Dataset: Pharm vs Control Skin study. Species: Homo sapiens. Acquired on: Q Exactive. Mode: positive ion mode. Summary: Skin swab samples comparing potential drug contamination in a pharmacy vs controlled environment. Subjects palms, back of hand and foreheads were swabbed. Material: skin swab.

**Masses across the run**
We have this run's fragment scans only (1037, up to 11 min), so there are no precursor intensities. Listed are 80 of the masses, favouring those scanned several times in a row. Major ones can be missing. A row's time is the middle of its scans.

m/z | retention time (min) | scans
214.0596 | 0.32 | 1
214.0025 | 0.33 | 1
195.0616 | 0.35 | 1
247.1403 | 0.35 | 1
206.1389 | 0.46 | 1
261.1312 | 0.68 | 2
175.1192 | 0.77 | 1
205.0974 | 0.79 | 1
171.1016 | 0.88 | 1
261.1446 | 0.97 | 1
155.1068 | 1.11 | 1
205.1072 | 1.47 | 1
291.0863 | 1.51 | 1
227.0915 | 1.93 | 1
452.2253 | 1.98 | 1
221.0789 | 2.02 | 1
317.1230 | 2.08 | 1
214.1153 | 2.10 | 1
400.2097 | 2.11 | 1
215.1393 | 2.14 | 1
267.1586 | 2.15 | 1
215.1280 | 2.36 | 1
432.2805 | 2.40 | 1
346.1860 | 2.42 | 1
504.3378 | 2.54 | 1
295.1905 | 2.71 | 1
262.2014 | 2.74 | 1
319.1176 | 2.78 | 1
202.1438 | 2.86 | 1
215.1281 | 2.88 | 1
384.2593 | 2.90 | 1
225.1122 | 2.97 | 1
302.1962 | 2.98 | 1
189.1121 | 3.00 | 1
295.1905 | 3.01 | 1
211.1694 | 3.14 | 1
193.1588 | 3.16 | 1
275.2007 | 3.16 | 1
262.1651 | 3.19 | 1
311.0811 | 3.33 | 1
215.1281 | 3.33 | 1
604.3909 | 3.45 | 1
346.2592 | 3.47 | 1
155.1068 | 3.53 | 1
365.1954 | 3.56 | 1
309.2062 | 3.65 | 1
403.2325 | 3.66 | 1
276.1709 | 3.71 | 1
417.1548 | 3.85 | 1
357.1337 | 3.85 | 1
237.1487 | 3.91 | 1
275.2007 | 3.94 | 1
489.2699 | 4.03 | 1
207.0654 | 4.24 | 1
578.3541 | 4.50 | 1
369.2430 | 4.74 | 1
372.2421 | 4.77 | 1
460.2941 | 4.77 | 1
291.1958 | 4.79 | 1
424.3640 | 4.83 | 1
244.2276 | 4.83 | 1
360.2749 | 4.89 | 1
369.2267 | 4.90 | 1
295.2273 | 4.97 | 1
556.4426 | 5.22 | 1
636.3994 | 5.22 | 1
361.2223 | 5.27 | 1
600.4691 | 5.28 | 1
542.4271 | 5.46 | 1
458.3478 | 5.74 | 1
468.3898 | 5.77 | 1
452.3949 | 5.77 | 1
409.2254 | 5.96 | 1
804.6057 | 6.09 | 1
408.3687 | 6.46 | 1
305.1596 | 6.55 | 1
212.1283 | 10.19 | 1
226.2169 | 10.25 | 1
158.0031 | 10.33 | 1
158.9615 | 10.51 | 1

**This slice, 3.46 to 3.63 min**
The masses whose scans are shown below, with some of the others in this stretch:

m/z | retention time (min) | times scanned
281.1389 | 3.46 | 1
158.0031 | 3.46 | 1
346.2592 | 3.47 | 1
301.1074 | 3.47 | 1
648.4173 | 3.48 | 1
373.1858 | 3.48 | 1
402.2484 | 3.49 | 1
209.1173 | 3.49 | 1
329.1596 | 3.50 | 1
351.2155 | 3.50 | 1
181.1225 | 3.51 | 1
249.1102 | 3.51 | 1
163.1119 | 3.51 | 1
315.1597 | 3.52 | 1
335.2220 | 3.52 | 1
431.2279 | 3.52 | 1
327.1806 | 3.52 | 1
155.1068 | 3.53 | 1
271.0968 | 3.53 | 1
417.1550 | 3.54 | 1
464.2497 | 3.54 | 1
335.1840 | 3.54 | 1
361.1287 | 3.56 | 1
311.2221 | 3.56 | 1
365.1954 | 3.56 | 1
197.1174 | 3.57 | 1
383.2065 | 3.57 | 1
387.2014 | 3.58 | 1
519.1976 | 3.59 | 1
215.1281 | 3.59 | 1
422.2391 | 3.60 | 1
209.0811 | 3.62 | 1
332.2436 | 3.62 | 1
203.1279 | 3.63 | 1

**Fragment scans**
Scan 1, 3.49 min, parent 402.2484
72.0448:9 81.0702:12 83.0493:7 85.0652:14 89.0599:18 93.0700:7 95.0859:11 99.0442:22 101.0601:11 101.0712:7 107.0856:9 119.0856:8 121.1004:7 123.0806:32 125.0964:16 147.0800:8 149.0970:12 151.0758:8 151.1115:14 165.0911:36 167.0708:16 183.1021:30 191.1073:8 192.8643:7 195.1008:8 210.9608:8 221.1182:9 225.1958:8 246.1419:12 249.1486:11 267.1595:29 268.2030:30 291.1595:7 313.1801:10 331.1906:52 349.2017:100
Ion C20H36NO7+, likely [M+NH4]+ of C20H32O7; structure open.
Peak assignments:
81.0702 C6H9+
83.0493 C5H7O+
85.0652 C5H9O+
89.0599 C4H9O2+
93.0700 C7H9+
95.0859 C7H11+
99.0442 C5H7O2+
101.0601 C5H9O2+
107.0856 C8H11+
119.0856 C9H11+
121.1004 C9H13+
123.0806 C8H11O+
125.0964 C8H13O+
147.0800 C10H11O+
149.0970 C10H13O+
151.0758 C9H11O2+
151.1115 C10H15O+
165.0911 C10H13O2+
167.0708 C9H11O3+
183.1021 C10H15O3+
191.1073 C12H15O2+
195.1008 C11H15O3+
221.1182 C13H17O3+
267.1595 C15H23O4+ (C5H13NO3 lost)
291.1595 C17H23O4+
313.1801 C20H25O3+
331.1906 C20H27O4+
349.2017 C20H29O5+ (2 H2O + NH3 lost)

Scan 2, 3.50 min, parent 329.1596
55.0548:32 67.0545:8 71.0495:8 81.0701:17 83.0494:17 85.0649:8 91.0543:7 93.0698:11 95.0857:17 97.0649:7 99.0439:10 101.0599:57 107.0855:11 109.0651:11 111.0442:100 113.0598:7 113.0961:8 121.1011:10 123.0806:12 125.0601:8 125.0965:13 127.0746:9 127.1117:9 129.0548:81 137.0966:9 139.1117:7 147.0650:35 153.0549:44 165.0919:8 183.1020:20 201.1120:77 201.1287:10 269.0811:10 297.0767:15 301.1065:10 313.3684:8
Ion C16H25O7+, likely [M+H]+ of C16H24O7; structure open.
Possible structures (probability):
6-[4-(5-carboxypentanoyloxy)butoxy]-6-oxohexanoic acid, O=C(O)CCCCC(=O)OCCCCOC(=O)CCCCC(=O)O as [M+H-H2O]+ 16%
CC(COC(=O)CCCCC(=O)O)COC(=O)CCCCC(=O)O as [M+H-H2O]+ 8%
6-[3-(5-carboxypentanoyloxy)butoxy]-6-oxohexanoic acid, CC(CCOC(=O)CCCCC(=O)O)OC(=O)CCCCC(=O)O as [M+H-H2O]+ 7%
6-[2-(5-carboxypentanoyloxy)butoxy]-6-oxohexanoic acid, CCC(COC(=O)CCCCC(=O)O)OC(=O)CCCCC(=O)O as [M+H-H2O]+ 4%
O=C1CCCCC(=O)OC(=O)CCCCC(=O)OCCCCO1 as [M+H]+ (in silico) 4%
something else 61%
Peak assignments:
55.0548 C4H7+
67.0545 C5H7+
71.0495 C4H7O+
81.0701 C6H9+
83.0494 C5H7O+
85.0649 C5H9O+
91.0543 C7H7+
93.0698 C7H9+
95.0857 C7H11+
97.0649 C6H9O+
99.0439 C5H7O2+
101.0599 C5H9O2+
107.0855 C8H11+
109.0651 C7H9O+
111.0442 C6H7O2+
113.0598 C6H9O2+
113.0961 C7H13O+
121.1011 C9H13+
123.0806 C8H11O+
125.0601 C7H9O2+
125.0965 C8H13O+
127.0746 C7H11O2+
127.1117 C8H15O+
129.0548 C6H9O3+
137.0966 C9H13O+ (C7H12O6 lost)
139.1117 C9H15O+ (C7H10O6 lost)
147.0650 C6H11O4+ (C10H14O3 lost)
153.0549 C8H9O3+ (C8H16O4 lost)
165.0919 C10H13O2+ (C6H12O5 lost)
183.1020 C10H15O3+ (C6H10O4 lost)
201.1120 C10H17O4+ (C6H8O3 lost)

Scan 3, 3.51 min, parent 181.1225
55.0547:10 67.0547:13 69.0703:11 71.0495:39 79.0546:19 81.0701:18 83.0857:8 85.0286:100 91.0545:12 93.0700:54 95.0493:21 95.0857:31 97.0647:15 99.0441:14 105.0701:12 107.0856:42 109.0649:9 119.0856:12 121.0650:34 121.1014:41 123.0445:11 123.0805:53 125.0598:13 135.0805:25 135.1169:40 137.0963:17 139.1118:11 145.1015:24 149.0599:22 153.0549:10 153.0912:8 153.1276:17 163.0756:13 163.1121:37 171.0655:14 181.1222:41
Ion formula C11H17O2+; adduct and structure open.
Peak assignments:
55.0547 C4H7+ (C7H10O2 lost)
67.0547 C5H7+ (C6H10O2 lost)
69.0703 C5H9+ (C6H8O2 lost)
71.0495 C4H7O+ (C7H10O lost)
79.0546 C6H7+ (C5H10O2 lost)
81.0701 C6H9+ (C5H8O2 lost)
83.0857 C6H11+ (C5H6O2 lost)
85.0286 C4H5O2+ (C7H12 lost)
91.0545 C7H7+ (C4H10O2 lost)
93.0700 C7H9+ (C4H8O2 lost)
95.0493 C6H7O+ (C5H10O lost)
95.0857 C7H11+ (C4H6O2 lost)
97.0647 C6H9O+ (C5H8O lost)
99.0441 C5H7O2+ (C6H10 lost)
105.0701 C8H9+ (C3H8O2 lost)
107.0856 C8H11+ (C3H6O2 lost)
109.0649 C7H9O+ (C4H8O lost)
119.0856 C9H11+ (C2H6O2 lost)
121.0650 C8H9O+ (C3H8O lost)
121.1014 C9H13+ (C2H4O2 lost)
123.0445 C7H7O2+ (C4H10 lost)
123.0805 C8H11O+ (C3H6O lost)
125.0598 C7H9O2+ (C4H8 lost)
135.0805 C9H11O+ (C2H6O lost)
135.1169 C10H15+ (CH2O2 lost)
137.0963 C9H13O+ (C2H4O lost)
139.1118 C9H15O+ (C2H2O lost)
145.1015 C11H13+ (2 H2O lost)
153.0912 C9H13O2+ (C2H4 lost)
153.1276 C10H17O+ (CO lost)
163.1121 C11H15O+ (H2O lost)
181.1222 C11H17O2+ precursor

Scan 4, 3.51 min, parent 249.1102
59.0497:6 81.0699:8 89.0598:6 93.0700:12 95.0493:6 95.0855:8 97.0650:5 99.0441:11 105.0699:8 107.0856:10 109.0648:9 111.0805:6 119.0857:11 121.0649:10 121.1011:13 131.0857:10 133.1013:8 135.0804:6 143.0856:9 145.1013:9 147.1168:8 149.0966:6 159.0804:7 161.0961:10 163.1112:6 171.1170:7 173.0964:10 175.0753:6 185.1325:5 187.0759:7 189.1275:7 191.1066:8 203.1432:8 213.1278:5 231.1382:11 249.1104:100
Ion C12H18NaO4+, likely [M+Na]+ of C12H18O4; structure open. This ion alone may not settle the call.
Peak assignments:
59.0497 C3H7O+ (C9H11NaO3 lost)
81.0699 C6H9+ (C6H9NaO4 lost)
89.0598 C4H9O2+ (C8H9NaO2 lost)
93.0700 C7H9+ (C5H9NaO4 lost)
95.0493 C6H7O+ (C6H11NaO3 lost)
95.0855 C7H11+ (C5H7NaO4 lost)
97.0650 C6H9O+ (C6H9NaO3 lost)
99.0441 C5H7O2+ (C7H11NaO2 lost)
105.0699 C8H9+ (C4H9NaO4 lost)
107.0856 C8H11+ (C4H7NaO4 lost)
109.0648 C7H9O+ (C5H9NaO3 lost)
111.0805 C7H11O+ (C5H7NaO3 lost)
119.0857 C9H11+ (C3H7NaO4 lost)
121.0649 C8H9O+ (C4H9NaO3 lost)
121.1011 C9H13+ (C3H5NaO4 lost)
131.0857 C10H11+
133.1013 C10H13+ (C2H5NaO4 lost)
135.0804 C9H11O+ (C3H7NaO3 lost)
143.0856 C11H11+
145.1013 C11H13+
147.1168 C11H15+ (CH3NaO4 lost)
149.0966 C10H13O+ (C2H5NaO3 lost)
159.0804 C11H11O+
161.0961 C11H13O+
163.1112 C11H15O+ (CH3NaO3 lost)
173.0964 C12H13O+
175.0753 C11H11O2+
191.1066 C12H15O2+
249.1104 C12H18NaO4+ precursor

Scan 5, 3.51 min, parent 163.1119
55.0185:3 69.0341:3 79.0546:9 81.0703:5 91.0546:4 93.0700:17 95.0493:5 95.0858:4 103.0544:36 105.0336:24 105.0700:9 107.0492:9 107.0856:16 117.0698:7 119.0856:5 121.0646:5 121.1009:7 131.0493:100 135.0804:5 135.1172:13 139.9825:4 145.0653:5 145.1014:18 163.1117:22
Ion formula C11H15O+; adduct and structure open.
Possible structures for C11H16O2 [M+H-H2O]+ (probability):
Dihydroactinidiolide, CC1(C)CCCC2(C)OC(=O)C=C12 4%
3-hydroxy-3,7-dimethyl-2,3a,4,7a-tetrahydro-1H-inden-5-one, CC1=CC(=O)CC2C1CCC2(C)O 4%
CCC(O)C=CC=CC=CC(C)=O (in silico) 3%
something else 89%
Peak assignments:
79.0546 C6H7+ (C5H8O lost)
81.0703 C6H9+ (C5H6O lost)
91.0546 C7H7+ (C4H8O lost)
93.0700 C7H9+ (C4H6O lost)
95.0493 C6H7O+ (C5H8 lost)
103.0544 C8H7+ (C3H8O lost)
105.0336 C7H5O+ (C4H10 lost)
105.0700 C8H9+ (C3H6O lost)
107.0492 C7H7O+ (C4H8 lost)
107.0856 C8H11+ (C3H4O lost)
117.0698 C9H9+ (C2H6O lost)
119.0856 C9H11+ (C2H4O lost)
121.0646 C8H9O+ (C3H6 lost)
121.1009 C9H13+ (C2H2O lost)
135.0804 C9H11O+ (C2H4 lost)
135.1172 C10H15+ (CO lost)
145.1014 C11H13+ (H2O lost)
163.1117 C11H15O+ precursor

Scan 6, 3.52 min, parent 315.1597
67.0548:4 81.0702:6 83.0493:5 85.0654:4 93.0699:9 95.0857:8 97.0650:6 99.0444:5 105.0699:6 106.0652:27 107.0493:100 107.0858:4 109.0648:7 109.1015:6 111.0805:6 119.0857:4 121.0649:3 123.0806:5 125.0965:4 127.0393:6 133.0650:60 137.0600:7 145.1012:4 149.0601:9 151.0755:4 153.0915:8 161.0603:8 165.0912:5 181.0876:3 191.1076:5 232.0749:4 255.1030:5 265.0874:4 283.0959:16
Tentatively Platyphyllonol, O=C(CCc1ccc(O)cc1)CC(O)CCc1ccc(O)cc1 or a related isomer (C19H22O4, [M+H]+).
Possible structures for C19H22O4 [M+H]+ (probability):
Platyphyllonol, O=C(CCc1ccc(O)cc1)CC(O)CCc1ccc(O)cc1 15%
something else 85%
Peak assignments:
81.0702 C6H9+
83.0493 C5H7O+
85.0654 C5H9O+
93.0699 C7H9+
95.0857 C7H11+
97.0650 C6H9O+
99.0444 C5H7O2+
105.0699 C8H9+
107.0493 C7H7O+
107.0858 C8H11+
109.0648 C7H9O+
109.1015 C8H13+
111.0805 C7H11O+
119.0857 C9H11+ (C10H12O4 lost)
123.0806 C8H11O+ (C11H12O3 lost)
125.0965 C8H13O+ (C11H10O3 lost)
127.0393 C6H7O3+ (C13H16O lost)
133.0650 C9H9O+ (C10H14O3 lost)
137.0600 C8H9O2+ (C11H14O2 lost)
149.0601 C9H9O2+ (C10H14O2 lost)
151.0755 C9H11O2+ (C10H12O2 lost)
153.0915 C9H13O2+ (C10H10O2 lost)
161.0603 C10H9O2+ (C9H14O2 lost)
165.0912 C10H13O2+ (C9H10O2 lost)
191.1076 C12H15O2+ (C7H8O2 lost)

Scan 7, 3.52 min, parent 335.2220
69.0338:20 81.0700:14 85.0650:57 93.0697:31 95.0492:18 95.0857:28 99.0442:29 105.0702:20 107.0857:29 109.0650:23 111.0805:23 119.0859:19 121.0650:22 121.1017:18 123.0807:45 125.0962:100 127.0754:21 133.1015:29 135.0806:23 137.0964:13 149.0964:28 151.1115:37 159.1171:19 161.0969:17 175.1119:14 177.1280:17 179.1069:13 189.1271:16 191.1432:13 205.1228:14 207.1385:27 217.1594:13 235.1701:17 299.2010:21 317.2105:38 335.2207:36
Ion formula C20H31O4+; adduct and structure open.
Peak assignments:
69.0338 C4H5O+
81.0700 C6H9+
85.0650 C5H9O+
93.0697 C7H9+
95.0492 C6H7O+
95.0857 C7H11+
99.0442 C5H7O2+
105.0702 C8H9+
107.0857 C8H11+
109.0650 C7H9O+
111.0805 C7H11O+
119.0859 C9H11+
121.0650 C8H9O+
121.1017 C9H13+
123.0807 C8H11O+
125.0962 C8H13O+
127.0754 C7H11O2+
133.1015 C10H13+
135.0806 C9H11O+
137.0964 C9H13O+ (C11H18O3 lost)
149.0964 C10H13O+ (C10H18O3 lost)
151.1115 C10H15O+ (C10H16O3 lost)
159.1171 C12H15+ (C8H16O4 lost)
161.0969 C11H13O+ (C9H18O3 lost)
175.1119 C12H15O+ (C8H16O3 lost)
177.1280 C12H17O+ (C8H14O3 lost)
179.1069 C11H15O2+ (C9H16O2 lost)
189.1271 C13H17O+ (C7H14O3 lost)
191.1432 C13H19O+ (C7H12O3 lost)
205.1228 C13H17O2+ (C7H14O2 lost)
207.1385 C13H19O2+ (C7H12O2 lost)
217.1594 C15H21O+ (C5H10O3 lost)
235.1701 C15H23O2+ (C5H8O2 lost)
299.2010 C20H27O2+ (2 H2O lost)
317.2105 C20H29O3+ (H2O lost)
335.2207 C20H31O4+ precursor

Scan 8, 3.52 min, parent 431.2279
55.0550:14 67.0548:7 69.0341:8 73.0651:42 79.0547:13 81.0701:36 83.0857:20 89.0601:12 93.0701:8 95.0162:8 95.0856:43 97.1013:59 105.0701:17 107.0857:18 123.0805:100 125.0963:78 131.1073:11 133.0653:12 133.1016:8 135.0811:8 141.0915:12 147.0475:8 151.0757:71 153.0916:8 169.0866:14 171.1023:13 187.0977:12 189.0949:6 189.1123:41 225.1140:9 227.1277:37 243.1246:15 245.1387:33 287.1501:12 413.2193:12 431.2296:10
Ion formula C21H35O9+; adduct and structure open.
Peak assignments:
55.0550 C4H7+
67.0548 C5H7+
69.0341 C4H5O+
73.0651 C4H9O+
79.0547 C6H7+
81.0701 C6H9+
83.0857 C6H11+
89.0601 C4H9O2+
93.0701 C7H9+
95.0856 C7H11+
97.1013 C7H13+
105.0701 C8H9+
107.0857 C8H11+
123.0805 C8H11O+
125.0963 C8H13O+
131.1073 C7H15O2+
133.0653 C9H9O+
133.1016 C10H13+
135.0811 C9H11O+
141.0915 C8H13O2+
151.0757 C9H11O2+
153.0916 C9H13O2+
169.0866 C9H13O3+
171.1023 C9H15O3+
189.1123 C9H17O4+
227.1277 C12H19O4+
245.1387 C12H21O5+ (C9H14O4 lost)
287.1501 C14H23O6+ (C7H12O3 lost)
431.2296 C21H35O9+ precursor

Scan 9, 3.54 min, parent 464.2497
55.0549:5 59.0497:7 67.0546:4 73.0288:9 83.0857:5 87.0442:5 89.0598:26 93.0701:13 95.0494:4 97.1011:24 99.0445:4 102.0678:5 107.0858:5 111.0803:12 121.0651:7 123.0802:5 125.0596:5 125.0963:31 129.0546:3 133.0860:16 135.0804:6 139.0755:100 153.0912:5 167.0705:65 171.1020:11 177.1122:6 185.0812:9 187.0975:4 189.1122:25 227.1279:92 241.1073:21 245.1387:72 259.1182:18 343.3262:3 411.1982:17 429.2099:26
Ion formula probably C21H38NO10+.
Peak assignments:
55.0549 C4H7+
59.0497 C3H7O+
67.0546 C5H7+
73.0288 C3H5O2+
83.0857 C6H11+
87.0442 C4H7O2+
89.0598 C4H9O2+
93.0701 C7H9+
97.1011 C7H13+
107.0858 C8H11+
111.0803 C7H11O+
121.0651 C8H9O+
123.0802 C8H11O+
125.0596 C7H9O2+
125.0963 C8H13O+
133.0860 C6H13O3+
135.0804 C9H11O+
139.0755 C8H11O2+
153.0912 C9H13O2+
167.0705 C9H11O3+
171.1020 C9H15O3+
177.1122 C8H17O4+
185.0812 C9H13O4+
187.0975 C9H15O4+
189.1122 C9H17O4+
227.1279 C12H19O4+
241.1073 C12H17O5+
245.1387 C12H21O5+
259.1182 C12H19O6+

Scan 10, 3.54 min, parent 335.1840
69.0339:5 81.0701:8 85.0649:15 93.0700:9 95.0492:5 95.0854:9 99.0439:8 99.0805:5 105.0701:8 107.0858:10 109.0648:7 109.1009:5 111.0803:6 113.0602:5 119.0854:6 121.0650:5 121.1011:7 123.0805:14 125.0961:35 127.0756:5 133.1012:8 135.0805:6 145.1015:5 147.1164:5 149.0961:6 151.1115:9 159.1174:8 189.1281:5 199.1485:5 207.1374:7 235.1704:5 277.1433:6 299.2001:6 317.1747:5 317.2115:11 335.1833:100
Ion formula probably C17H28NaO5+. This ion alone may not settle the call.
Peak assignments:
69.0339 C4H5O+
81.0701 C6H9+
85.0649 C5H9O+
93.0700 C7H9+
95.0492 C6H7O+
95.0854 C7H11+
99.0439 C5H7O2+
99.0805 C6H11O+
105.0701 C8H9+
107.0858 C8H11+
109.0648 C7H9O+
109.1009 C8H13+
111.0803 C7H11O+
113.0602 C6H9O2+
119.0854 C9H11+
121.0650 C8H9O+
121.1011 C9H13+
123.0805 C8H11O+
125.0961 C8H13O+
127.0756 C7H11O2+
133.1012 C10H13+
135.0805 C9H11O+
145.1015 C11H13+
147.1164 C11H15+ (C6H13NaO5 lost)
149.0961 C10H13O+ (C7H15NaO4 lost)
151.1115 C10H15O+ (C7H13NaO4 lost)
159.1174 C12H15+
189.1281 C13H17O+
199.1485 C15H19+
207.1374 C13H19O2+ (C4H9NaO3 lost)
235.1704 C15H23O2+ (C2H5NaO3 lost)
335.1833 C17H28NaO5+ precursor

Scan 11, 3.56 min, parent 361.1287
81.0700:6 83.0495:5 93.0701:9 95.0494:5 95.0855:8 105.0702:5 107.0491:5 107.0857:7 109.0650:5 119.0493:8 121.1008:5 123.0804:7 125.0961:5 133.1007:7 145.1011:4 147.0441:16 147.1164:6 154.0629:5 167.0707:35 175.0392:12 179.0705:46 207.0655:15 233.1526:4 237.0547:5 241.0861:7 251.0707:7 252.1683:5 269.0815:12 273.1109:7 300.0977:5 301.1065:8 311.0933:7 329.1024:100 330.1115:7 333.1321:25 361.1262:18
Ion C19H21O7+, likely [M+H]+ of C19H20O7; structure open.
Peak assignments:
81.0700 C6H9+
83.0495 C5H7O+
93.0701 C7H9+
95.0494 C6H7O+
95.0855 C7H11+
105.0702 C8H9+
107.0491 C7H7O+
107.0857 C8H11+
109.0650 C7H9O+
119.0493 C8H7O+
121.1008 C9H13+
123.0804 C8H11O+
125.0961 C8H13O+
133.1007 C10H13+
145.1011 C11H13+
147.0441 C9H7O2+
147.1164 C11H15+
167.0707 C9H11O3+ (C10H10O4 lost)
175.0392 C10H7O3+ (C9H14O4 lost)
179.0705 C10H11O3+ (C9H10O4 lost)
207.0655 C11H11O4+ (C8H10O3 lost)
241.0861 C15H13O3+ (C4H8O4 lost)
251.0707 C16H11O3+
269.0815 C16H13O4+ (C3H8O3 lost)
301.1065 C17H17O5+ (C2H4O2 lost)
329.1024 C18H17O6+ (CH4O lost)
361.1262 C19H21O7+ precursor

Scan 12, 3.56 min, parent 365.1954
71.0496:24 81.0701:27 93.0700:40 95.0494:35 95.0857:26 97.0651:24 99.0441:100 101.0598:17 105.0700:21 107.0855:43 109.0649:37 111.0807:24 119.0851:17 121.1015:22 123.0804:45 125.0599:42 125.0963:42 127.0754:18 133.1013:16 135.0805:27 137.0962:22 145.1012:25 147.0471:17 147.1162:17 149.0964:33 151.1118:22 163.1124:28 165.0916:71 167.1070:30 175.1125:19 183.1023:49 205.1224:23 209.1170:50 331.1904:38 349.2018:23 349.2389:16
Ion formula probably C20H29O6+.
Peak assignments:
71.0496 C4H7O+
81.0701 C6H9+
93.0700 C7H9+
95.0494 C6H7O+
95.0857 C7H11+
97.0651 C6H9O+
99.0441 C5H7O2+
101.0598 C5H9O2+
105.0700 C8H9+
107.0855 C8H11+
109.0649 C7H9O+
111.0807 C7H11O+
119.0851 C9H11+
121.1015 C9H13+
123.0804 C8H11O+
125.0599 C7H9O2+
125.0963 C8H13O+
127.0754 C7H11O2+
133.1013 C10H13+
135.0805 C9H11O+
137.0962 C9H13O+
145.1012 C11H13+
147.1162 C11H15+
149.0964 C10H13O+
151.1118 C10H15O+
163.1124 C11H15O+
165.0916 C10H13O2+
167.1070 C10H15O2+ (C10H14O4 lost)
175.1125 C12H15O+ (C8H14O5 lost)
183.1023 C10H15O3+ (C10H14O3 lost)
205.1224 C13H17O2+ (C7H12O4 lost)
209.1170 C12H17O3+ (C8H12O3 lost)

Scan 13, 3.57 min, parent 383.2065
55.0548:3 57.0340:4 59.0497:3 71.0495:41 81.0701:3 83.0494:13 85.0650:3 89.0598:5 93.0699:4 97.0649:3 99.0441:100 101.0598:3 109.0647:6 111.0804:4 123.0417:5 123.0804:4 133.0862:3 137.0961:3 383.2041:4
Ion formula probably C20H31O7+. This ion alone may not settle the call.
Peak assignments:
57.0340 C3H5O+
71.0495 C4H7O+
83.0494 C5H7O+
89.0598 C4H9O2+
99.0441 C5H7O2+
109.0647 C7H9O+
383.2041 C20H31O7+ precursor

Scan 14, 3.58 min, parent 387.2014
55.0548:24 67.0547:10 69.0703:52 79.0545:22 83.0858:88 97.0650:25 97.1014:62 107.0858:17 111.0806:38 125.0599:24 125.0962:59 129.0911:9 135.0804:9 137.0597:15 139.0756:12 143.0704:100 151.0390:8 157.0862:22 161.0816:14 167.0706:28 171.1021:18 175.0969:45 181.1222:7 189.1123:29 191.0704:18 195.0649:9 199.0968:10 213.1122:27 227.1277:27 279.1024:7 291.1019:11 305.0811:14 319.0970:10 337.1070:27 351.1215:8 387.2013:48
Ion C19H31O8+, likely [M+H]+ of C19H30O8; structure open.
Peak assignments:
55.0548 C4H7+
67.0547 C5H7+
69.0703 C5H9+
79.0545 C6H7+
83.0858 C6H11+
97.0650 C6H9O+
97.1014 C7H13+
107.0858 C8H11+
111.0806 C7H11O+
125.0599 C7H9O2+
125.0962 C8H13O+
129.0911 C7H13O2+
135.0804 C9H11O+
137.0597 C8H9O2+
139.0756 C8H11O2+
143.0704 C7H11O3+
151.0390 C8H7O3+
157.0862 C8H13O3+
161.0816 C7H13O4+
167.0706 C9H11O3+
171.1021 C9H15O3+
175.0969 C8H15O4+
181.1222 C11H17O2+
189.1123 C9H17O4+ (C10H14O4 lost)
191.0704 C11H11O3+
195.0649 C10H11O4+ (C9H20O4 lost)
199.0968 C10H15O4+ (C9H16O4 lost)
213.1122 C11H17O4+ (C8H14O4 lost)
227.1277 C12H19O4+ (C7H12O4 lost)
387.2013 C19H31O8+ precursor

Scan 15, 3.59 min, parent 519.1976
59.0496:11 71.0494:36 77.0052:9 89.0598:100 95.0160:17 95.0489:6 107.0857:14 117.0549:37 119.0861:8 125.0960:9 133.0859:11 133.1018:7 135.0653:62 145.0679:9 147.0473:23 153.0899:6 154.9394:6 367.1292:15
By mass alone: 135.0653 C5H11O4+, 133.1018 C10H13+, 133.0859 C6H13O3+, 125.0960 C8H13O+, 119.0861 C9H11+, 117.0549 C5H9O3+, 107.0857 C8H11+, 95.0489 C6H7O+, 89.0598 C4H9O2+, 71.0494 C4H7O+, 59.0496 C3H7O+. No formula scored well. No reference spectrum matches.

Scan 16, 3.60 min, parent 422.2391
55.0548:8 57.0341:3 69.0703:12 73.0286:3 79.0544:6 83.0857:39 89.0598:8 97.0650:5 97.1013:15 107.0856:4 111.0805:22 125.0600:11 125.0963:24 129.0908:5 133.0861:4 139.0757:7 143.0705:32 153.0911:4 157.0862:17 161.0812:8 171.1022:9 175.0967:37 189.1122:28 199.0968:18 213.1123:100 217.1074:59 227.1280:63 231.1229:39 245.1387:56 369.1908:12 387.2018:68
Ion formula probably C19H36NO9+.
Peak assignments:
55.0548 C4H7+
69.0703 C5H9+
79.0544 C6H7+
83.0857 C6H11+
89.0598 C4H9O2+
97.0650 C6H9O+
97.1013 C7H13+
107.0856 C8H11+
111.0805 C7H11O+
125.0600 C7H9O2+
125.0963 C8H13O+
129.0908 C7H13O2+
133.0861 C6H13O3+
139.0757 C8H11O2+
143.0705 C7H11O3+
157.0862 C8H13O3+
161.0812 C7H13O4+
171.1022 C9H15O3+
175.0967 C8H15O4+
189.1122 C9H17O4+
199.0968 C10H15O4+
213.1123 C11H17O4+
217.1074 C10H17O5+
227.1280 C12H19O4+ (C7H17NO5 lost)
231.1229 C11H19O5+ (C8H17NO4 lost)
245.1387 C12H21O5+ (C7H15NO4 lost)
369.1908 C19H29O7+ (2 H2O + NH3 lost)
387.2018 C19H31O8+ (H2O + NH3 lost)

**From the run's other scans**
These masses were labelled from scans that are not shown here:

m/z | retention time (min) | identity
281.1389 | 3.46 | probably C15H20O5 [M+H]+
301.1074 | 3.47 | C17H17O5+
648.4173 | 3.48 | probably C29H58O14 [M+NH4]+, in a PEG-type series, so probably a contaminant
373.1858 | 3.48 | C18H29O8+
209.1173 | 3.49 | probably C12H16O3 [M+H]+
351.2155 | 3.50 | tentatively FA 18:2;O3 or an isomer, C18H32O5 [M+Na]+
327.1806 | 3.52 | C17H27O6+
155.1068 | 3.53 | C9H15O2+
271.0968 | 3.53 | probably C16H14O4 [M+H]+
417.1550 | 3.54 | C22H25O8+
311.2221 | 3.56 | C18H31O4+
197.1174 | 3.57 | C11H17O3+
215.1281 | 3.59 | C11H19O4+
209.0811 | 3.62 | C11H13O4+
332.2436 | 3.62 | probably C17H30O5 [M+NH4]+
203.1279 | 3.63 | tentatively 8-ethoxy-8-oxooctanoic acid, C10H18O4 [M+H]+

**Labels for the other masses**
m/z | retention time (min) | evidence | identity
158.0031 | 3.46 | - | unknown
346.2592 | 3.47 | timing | probably [M+NH4]+ of the molecule that gives 351.2155 (tentatively FA 18:2;O3 or an isomer)
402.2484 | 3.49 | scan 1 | probably C20H32O7 [M+NH4]+
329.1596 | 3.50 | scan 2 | probably C16H24O7 [M+H]+
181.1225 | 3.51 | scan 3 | C11H17O2+
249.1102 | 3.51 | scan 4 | probably C12H18O4 [M+Na]+
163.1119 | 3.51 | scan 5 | C11H15O+
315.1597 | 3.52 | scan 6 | tentatively Platyphyllonol or an isomer, C19H22O4 [M+H]+
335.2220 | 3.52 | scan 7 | C20H31O4+
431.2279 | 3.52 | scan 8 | C21H35O9+
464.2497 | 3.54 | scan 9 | tentatively C21H38NO10+
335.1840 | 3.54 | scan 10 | tentatively C17H28NaO5+
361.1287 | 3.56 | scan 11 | probably C19H20O7 [M+H]+
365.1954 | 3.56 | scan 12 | tentatively C20H29O6+
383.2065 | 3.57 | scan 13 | tentatively C20H31O7+
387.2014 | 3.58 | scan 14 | probably C19H30O8 [M+H]+
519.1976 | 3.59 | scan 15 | unknown
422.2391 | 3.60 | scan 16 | tentatively C19H36NO9+

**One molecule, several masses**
- At 3.50 min, 2 masses probably come from one molecule, tentatively FA 18:2;O3 or an isomer (C18H32O5): 351.2155 [M+Na]+ and 346.2592 [M+NH4]+.